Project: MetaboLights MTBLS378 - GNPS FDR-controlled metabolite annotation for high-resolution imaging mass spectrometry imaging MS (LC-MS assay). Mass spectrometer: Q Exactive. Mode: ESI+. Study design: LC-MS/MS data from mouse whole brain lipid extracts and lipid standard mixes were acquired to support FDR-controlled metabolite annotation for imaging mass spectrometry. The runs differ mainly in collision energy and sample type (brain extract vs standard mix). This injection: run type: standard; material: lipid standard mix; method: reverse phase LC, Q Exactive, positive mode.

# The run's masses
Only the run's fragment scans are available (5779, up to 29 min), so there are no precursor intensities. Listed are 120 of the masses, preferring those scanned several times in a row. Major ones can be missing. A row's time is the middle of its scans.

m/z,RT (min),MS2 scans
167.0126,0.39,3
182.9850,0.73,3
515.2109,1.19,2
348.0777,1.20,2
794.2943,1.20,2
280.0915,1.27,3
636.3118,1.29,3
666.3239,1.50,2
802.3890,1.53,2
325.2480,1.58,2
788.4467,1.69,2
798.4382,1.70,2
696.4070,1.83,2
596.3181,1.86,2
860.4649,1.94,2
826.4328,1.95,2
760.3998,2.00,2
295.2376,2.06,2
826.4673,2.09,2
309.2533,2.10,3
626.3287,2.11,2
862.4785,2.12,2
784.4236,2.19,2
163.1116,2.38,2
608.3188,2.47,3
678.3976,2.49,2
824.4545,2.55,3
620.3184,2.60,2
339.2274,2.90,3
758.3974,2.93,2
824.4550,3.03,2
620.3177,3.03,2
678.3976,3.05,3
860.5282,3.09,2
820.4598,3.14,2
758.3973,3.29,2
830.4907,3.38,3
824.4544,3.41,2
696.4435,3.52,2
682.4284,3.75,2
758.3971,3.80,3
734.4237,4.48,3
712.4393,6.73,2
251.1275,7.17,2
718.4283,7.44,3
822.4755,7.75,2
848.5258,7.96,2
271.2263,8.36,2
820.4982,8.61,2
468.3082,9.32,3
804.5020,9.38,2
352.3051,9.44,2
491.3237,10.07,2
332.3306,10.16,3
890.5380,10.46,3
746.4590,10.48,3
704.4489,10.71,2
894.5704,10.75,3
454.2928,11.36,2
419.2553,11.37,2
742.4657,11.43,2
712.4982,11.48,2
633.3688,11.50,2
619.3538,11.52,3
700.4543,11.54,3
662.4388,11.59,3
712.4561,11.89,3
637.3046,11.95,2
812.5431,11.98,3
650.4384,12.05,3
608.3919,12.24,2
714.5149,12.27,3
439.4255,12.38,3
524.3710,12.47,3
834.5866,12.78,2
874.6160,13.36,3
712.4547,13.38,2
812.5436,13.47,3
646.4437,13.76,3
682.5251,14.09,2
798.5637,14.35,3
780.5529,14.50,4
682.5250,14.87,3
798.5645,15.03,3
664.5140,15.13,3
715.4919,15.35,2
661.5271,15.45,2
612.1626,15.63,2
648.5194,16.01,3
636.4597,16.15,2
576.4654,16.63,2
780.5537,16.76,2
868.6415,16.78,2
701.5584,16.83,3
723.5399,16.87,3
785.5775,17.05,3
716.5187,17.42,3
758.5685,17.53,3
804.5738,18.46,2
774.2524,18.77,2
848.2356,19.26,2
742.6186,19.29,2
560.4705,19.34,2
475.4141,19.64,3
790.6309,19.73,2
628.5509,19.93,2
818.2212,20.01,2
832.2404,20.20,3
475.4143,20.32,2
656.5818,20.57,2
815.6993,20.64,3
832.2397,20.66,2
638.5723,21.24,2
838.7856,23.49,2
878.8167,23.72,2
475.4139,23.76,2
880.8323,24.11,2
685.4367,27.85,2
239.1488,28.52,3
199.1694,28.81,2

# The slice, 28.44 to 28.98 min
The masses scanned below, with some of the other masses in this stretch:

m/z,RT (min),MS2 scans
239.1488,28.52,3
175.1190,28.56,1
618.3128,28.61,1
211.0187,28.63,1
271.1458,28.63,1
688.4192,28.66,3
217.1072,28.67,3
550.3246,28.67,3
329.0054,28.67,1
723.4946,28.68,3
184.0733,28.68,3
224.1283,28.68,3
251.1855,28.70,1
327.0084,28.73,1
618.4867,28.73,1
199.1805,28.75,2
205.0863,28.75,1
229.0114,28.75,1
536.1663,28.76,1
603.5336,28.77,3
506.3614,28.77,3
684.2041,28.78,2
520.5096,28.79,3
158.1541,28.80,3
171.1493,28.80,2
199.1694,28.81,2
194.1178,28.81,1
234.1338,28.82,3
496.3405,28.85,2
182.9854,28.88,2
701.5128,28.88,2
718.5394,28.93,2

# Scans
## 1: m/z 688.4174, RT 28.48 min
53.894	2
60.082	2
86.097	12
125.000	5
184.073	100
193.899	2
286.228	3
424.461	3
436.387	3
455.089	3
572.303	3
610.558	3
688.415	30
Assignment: C35H63NO10P+; most likely C35H62NO10P as [M+H]+. No structure assigned.

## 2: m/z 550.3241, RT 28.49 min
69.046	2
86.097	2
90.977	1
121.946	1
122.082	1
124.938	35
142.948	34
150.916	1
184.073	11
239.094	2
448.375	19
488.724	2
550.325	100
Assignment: Small ions: 86.097 C5H12N+, 69.046 C3H5N2+.

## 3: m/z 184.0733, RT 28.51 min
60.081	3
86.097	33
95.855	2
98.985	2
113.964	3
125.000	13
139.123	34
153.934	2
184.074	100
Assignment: Precursor loses H3PO4 to 86.097. Composition C5H15NO4P+; not identified further. Possibly formed in the source.

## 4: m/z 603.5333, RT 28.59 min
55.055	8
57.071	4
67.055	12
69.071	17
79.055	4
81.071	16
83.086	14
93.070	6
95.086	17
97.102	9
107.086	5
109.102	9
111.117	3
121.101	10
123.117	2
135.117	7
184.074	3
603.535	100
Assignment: C39H71O4+; most likely C39H72O5 as [M+H-H2O]+. No structure assigned.

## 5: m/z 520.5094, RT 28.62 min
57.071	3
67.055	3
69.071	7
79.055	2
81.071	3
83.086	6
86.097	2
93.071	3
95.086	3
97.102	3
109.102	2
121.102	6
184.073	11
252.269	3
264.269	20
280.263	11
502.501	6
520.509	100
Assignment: Cer 18:1;O2/16:0, C34H67NO3, [M+H-H2O]+; ceramide by its class-specific fragments. Double-bond positions are not determined.

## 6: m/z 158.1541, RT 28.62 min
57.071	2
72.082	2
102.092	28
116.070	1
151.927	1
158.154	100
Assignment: C9H20NO+; most likely C9H19NO as [M+H]+. No structure assigned.
Structure candidates for C9H19NO [M+H]+, most likely first:
  N,N-dibutylformamide, CCCCN(C=O)CCCC, p=40%
  not listed, p=60%

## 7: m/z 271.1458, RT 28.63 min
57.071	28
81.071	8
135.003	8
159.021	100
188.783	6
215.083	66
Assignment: Precursor loses C4H8 to 215.083. C14H24O3P+; most likely C14H23O3P as [M+H]+. No structure assigned.
Structure candidates for C14H23O3P [M+H]+, most likely first:
  (2,4-ditert-butylphenyl) dihydrogen phosphite, CC(C)(C)c1ccc(OP(O)O)c(C(C)(C)C)c1, p=19%
  not listed, p=81%

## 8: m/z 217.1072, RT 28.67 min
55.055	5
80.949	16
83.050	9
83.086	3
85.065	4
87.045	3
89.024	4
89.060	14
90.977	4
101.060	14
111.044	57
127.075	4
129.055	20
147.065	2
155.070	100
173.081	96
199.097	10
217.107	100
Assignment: Composition C10H17O5+; not identified further. Possibly formed in the source.

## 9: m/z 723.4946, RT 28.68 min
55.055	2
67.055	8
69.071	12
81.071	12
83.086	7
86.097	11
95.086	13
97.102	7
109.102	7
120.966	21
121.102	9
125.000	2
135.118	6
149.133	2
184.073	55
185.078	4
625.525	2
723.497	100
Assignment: Small ions: 121.102 C9H13+, 95.086 C7H11+, 86.097 C5H12N+, 81.071 C6H9+, 69.071 C5H9+.

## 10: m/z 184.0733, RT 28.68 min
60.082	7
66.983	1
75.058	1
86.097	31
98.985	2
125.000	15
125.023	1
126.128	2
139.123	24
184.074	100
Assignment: Composition C5H15NO4P+; not identified further. Possibly formed in the source.

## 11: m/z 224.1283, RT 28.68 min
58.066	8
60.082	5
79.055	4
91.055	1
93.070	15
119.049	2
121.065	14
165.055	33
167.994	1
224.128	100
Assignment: Composition C12H18NO3+; not identified further.
Structure candidates for C12H18NO3 [M]+, most likely first:
  tyrosine betaine, C[N+](C)(C)C(Cc1ccc(O)cc1)C(=O)O, p=10%
  C[N+](C)(C)CC(OC(=O)O)c1ccccc1 (in silico), p=5%
  not listed, p=85%

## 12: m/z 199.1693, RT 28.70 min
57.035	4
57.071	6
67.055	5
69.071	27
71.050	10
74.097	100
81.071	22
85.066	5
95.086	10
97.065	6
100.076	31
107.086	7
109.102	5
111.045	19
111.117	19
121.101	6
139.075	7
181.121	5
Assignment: C12H23O2+; most likely C12H22O2 as [M+H]+. No structure assigned. Some main peaks are unassigned, so the spectrum may be mixed.

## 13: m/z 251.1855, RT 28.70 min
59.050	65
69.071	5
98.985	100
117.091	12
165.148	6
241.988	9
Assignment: Composition C12H27O5+; not identified further. Some main peaks are unassigned, so the spectrum may be mixed.

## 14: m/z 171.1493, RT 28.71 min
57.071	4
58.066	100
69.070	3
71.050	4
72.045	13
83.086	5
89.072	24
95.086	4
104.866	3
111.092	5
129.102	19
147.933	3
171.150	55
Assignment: Composition C9H19N2O+; not identified further.
Structure candidates for C9H18N2O [M+H]+, most likely first:
  3-Cyclohexyl-1,1-dimethylurea, CN(C)C(=O)NC1CCCCC1, p=11%
  not listed, p=89%

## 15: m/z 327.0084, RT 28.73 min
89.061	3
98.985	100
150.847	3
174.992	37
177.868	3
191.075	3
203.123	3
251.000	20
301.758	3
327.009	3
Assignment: Tentative composition C9H19Cl3O4P+.

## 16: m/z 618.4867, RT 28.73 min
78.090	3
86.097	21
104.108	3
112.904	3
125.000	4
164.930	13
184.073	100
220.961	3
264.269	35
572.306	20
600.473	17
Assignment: C34H69NO6P+; most likely C34H68NO6P as [M+H]+. No structure assigned. Likely class: Sphingolipids.

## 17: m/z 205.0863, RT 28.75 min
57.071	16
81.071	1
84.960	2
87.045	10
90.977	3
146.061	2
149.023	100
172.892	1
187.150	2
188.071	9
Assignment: Precursor loses C4H8 to 149.023. Likely Monobutyl phthalate, CCCCOC(=O)c1ccccc1C(=O)O or a close isomer (C12H14O4, [M+H-H2O]+).
Structure candidates for C12H14O4 [M+H-H2O]+, most likely first:
  Monobutyl phthalate, CCCCOC(=O)c1ccccc1C(=O)O, p=41%
  not listed, p=59%

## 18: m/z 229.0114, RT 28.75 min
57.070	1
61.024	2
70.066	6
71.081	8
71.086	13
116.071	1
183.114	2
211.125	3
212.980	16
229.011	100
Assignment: Unknown.

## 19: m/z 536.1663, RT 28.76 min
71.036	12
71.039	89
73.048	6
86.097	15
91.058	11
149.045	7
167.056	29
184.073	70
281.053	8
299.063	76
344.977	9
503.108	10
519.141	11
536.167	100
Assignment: Reads as siloxane background ion. This scan alone may not settle the call.

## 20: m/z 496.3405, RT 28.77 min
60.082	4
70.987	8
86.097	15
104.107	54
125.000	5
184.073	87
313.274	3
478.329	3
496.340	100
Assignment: Lipid: LPC 16:0 (C24H50NO7P, [M+H]+).

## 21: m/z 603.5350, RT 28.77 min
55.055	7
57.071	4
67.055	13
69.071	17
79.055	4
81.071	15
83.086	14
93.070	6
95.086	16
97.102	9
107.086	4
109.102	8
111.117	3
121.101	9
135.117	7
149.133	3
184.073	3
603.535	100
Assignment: C39H71O4+; most likely C39H72O5 as [M+H-H2O]+. No structure assigned.

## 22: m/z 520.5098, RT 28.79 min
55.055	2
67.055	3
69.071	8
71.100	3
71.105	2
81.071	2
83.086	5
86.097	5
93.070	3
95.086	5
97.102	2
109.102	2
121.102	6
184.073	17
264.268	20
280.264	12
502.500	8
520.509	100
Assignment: The fragments point to ceramide: Cer 18:1;O2/16:0, C34H67NO3, [M+H-H2O]+.

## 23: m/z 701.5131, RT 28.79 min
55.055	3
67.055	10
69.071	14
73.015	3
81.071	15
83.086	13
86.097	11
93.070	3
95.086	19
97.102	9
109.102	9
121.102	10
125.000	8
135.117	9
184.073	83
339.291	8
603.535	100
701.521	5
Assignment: Small ions: 95.086 C7H11+, 86.097 C5H12N+, 83.086 C6H11+, 81.071 C6H9+, 69.071 C5H9+. Tentative formulas, best first: C38H73N2O7S+ 0.27.

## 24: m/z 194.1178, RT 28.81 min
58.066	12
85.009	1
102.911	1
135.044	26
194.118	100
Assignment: Precursor loses C3H9N to 135.044. C11H16NO2+; most likely C11H15NO2 as [M+H]+. No structure assigned.
Structure candidates for C11H15NO2 [M+H]+, most likely first:
  1,3-Benzodioxolylbutanamine, CCC(N)Cc1ccc2c(c1)OCO2, p=16%
  3-[[ethyl(methyl)amino]methyl]benzoic acid, CCN(C)Cc1cccc(C(=O)O)c1, p=5%
  not listed, p=79%

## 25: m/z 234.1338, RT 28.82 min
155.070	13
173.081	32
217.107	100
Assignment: Lactone G (AA-DEG), O=C1CCCCC(=O)OCCOCCO1 or a close isomer (C10H16O5, [M+NH4]+).
Structure candidates for C10H16O5 [M+NH4]+, most likely first:
  Lactone G (AA-DEG), O=C1CCCCC(=O)OCCOCCO1, p=46%
  not listed, p=54%

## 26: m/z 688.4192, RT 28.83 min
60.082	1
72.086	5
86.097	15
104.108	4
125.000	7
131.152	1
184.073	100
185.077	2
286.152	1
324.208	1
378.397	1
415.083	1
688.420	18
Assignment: C35H63NO10P+; most likely C35H62NO10P as [M+H]+. No structure assigned.

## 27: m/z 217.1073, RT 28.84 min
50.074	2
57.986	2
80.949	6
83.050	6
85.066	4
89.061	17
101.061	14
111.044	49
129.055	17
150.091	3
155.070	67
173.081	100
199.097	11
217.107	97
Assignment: Composition C10H17O5+; not identified further. Possibly formed in the source.

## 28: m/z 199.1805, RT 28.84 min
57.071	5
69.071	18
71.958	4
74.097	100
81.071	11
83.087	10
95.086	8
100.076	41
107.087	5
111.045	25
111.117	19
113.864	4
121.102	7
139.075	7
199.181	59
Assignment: C11H23N2O+; most likely C11H22N2O as [M+H]+. No structure assigned.
Structure candidates for C11H22N2O [M+H]+, most likely first:
  3-cyclohexyl-1,1-diethylurea, CCN(CC)C(=O)NC1CCCCC1, p=21%
  not listed, p=79%

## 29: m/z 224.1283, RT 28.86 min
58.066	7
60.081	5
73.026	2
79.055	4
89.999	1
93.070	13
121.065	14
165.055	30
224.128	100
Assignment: Composition C12H18NO3+; not identified further.

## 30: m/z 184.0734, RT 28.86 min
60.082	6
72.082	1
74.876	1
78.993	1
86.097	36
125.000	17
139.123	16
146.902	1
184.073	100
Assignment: Composition C5H15NO4P+; not identified further. Likely class: Organonitrogen compounds. Possibly formed in the source.

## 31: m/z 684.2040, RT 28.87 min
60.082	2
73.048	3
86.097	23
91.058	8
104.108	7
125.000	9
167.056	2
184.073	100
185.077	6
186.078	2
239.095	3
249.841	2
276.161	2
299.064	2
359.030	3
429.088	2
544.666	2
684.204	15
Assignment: Reads as siloxane background ion. This scan alone may not settle the call.

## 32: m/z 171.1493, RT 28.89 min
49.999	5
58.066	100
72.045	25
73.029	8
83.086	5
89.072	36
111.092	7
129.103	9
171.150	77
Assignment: Composition C9H19N2O+; not identified further.
Structure candidates for C9H18N2O [M+H]+, most likely first:
  3-Cyclohexyl-1,1-dimethylurea, CN(C)C(=O)NC1CCCCC1, p=11%
  not listed, p=89%

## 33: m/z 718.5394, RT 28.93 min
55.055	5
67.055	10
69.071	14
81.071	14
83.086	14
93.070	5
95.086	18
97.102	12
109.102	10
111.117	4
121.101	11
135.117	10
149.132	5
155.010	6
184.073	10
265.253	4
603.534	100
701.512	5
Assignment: Composition C39H77NO8P+; not identified further.

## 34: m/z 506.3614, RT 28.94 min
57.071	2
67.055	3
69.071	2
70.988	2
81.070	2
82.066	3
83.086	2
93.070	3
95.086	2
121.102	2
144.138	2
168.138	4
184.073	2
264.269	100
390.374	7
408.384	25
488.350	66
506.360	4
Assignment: Probably CerP 26:1;O2, C26H52NO6P, as [M+H]+.

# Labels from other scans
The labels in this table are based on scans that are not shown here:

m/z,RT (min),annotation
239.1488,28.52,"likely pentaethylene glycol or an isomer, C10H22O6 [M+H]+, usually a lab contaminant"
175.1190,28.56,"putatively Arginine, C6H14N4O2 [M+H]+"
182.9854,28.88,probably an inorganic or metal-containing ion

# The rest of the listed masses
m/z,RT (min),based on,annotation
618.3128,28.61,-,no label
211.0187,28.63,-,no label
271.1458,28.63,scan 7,probably C14H23O3P [M+H]+
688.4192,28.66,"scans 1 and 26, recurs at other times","probably C35H62NO10P [M+H]+ (perhaps background, or a peak's tail)"
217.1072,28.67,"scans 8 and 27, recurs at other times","C10H17O5+ (perhaps background, or a peak's tail)"
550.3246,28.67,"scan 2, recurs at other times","no label (perhaps background, or a peak's tail)"
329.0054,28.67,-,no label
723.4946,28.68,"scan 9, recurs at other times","no label (perhaps background, or a peak's tail)"
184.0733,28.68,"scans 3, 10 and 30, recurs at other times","C5H15NO4P+ (perhaps background, or a peak's tail)"
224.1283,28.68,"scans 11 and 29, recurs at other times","C12H18NO3+ (perhaps background, or a peak's tail)"
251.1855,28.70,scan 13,probably C12H27O5+ (the spectrum may be mixed)
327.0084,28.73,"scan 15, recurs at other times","tentatively C9H19Cl3O4P+ (perhaps background, or a peak's tail)"
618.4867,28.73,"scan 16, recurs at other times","probably C34H68NO6P [M+H]+ (perhaps background, or a peak's tail)"
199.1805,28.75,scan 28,probably C11H22N2O [M+H]+
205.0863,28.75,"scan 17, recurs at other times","likely Monobutyl phthalate or an isomer, C12H14O4 [M+H-H2O]+, usually a lab contaminant (perhaps background, or a peak's tail)"
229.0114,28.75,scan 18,no label
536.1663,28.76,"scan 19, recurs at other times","probably a siloxane background ion (perhaps background, or a peak's tail)"
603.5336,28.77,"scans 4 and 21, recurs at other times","probably C39H72O5 [M+H-H2O]+ (perhaps background, or a peak's tail)"
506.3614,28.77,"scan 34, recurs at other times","likely CerP 26:1;O2, C26H52NO6P [M+H]+, often an added standard (perhaps background, or a peak's tail)"
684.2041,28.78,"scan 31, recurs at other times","probably a siloxane background ion (perhaps background, or a peak's tail)"
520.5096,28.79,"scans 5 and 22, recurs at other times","Cer 18:1;O2/16:0, C34H67NO3 [M+H-H2O]+ (perhaps background, or a peak's tail)"
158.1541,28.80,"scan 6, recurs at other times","probably C9H19NO [M+H]+ (perhaps background, or a peak's tail)"
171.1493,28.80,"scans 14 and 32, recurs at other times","C9H19N2O+ (perhaps background, or a peak's tail)"
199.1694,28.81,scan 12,probably C12H22O2 [M+H]+ (the spectrum may be mixed)
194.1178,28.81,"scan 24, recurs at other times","probably C11H15NO2 [M+H]+ (perhaps background, or a peak's tail)"
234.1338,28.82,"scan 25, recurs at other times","Lactone G (AA-DEG) or an isomer, C10H16O5 [M+NH4]+, usually a lab contaminant (perhaps background, or a peak's tail)"
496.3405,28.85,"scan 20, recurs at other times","LPC 16:0, C24H50NO7P [M+H]+ (perhaps background, or a peak's tail)"
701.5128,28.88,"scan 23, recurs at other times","no label (perhaps background, or a peak's tail)"
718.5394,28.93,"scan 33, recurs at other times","C39H77NO8P+ (perhaps background, or a peak's tail)"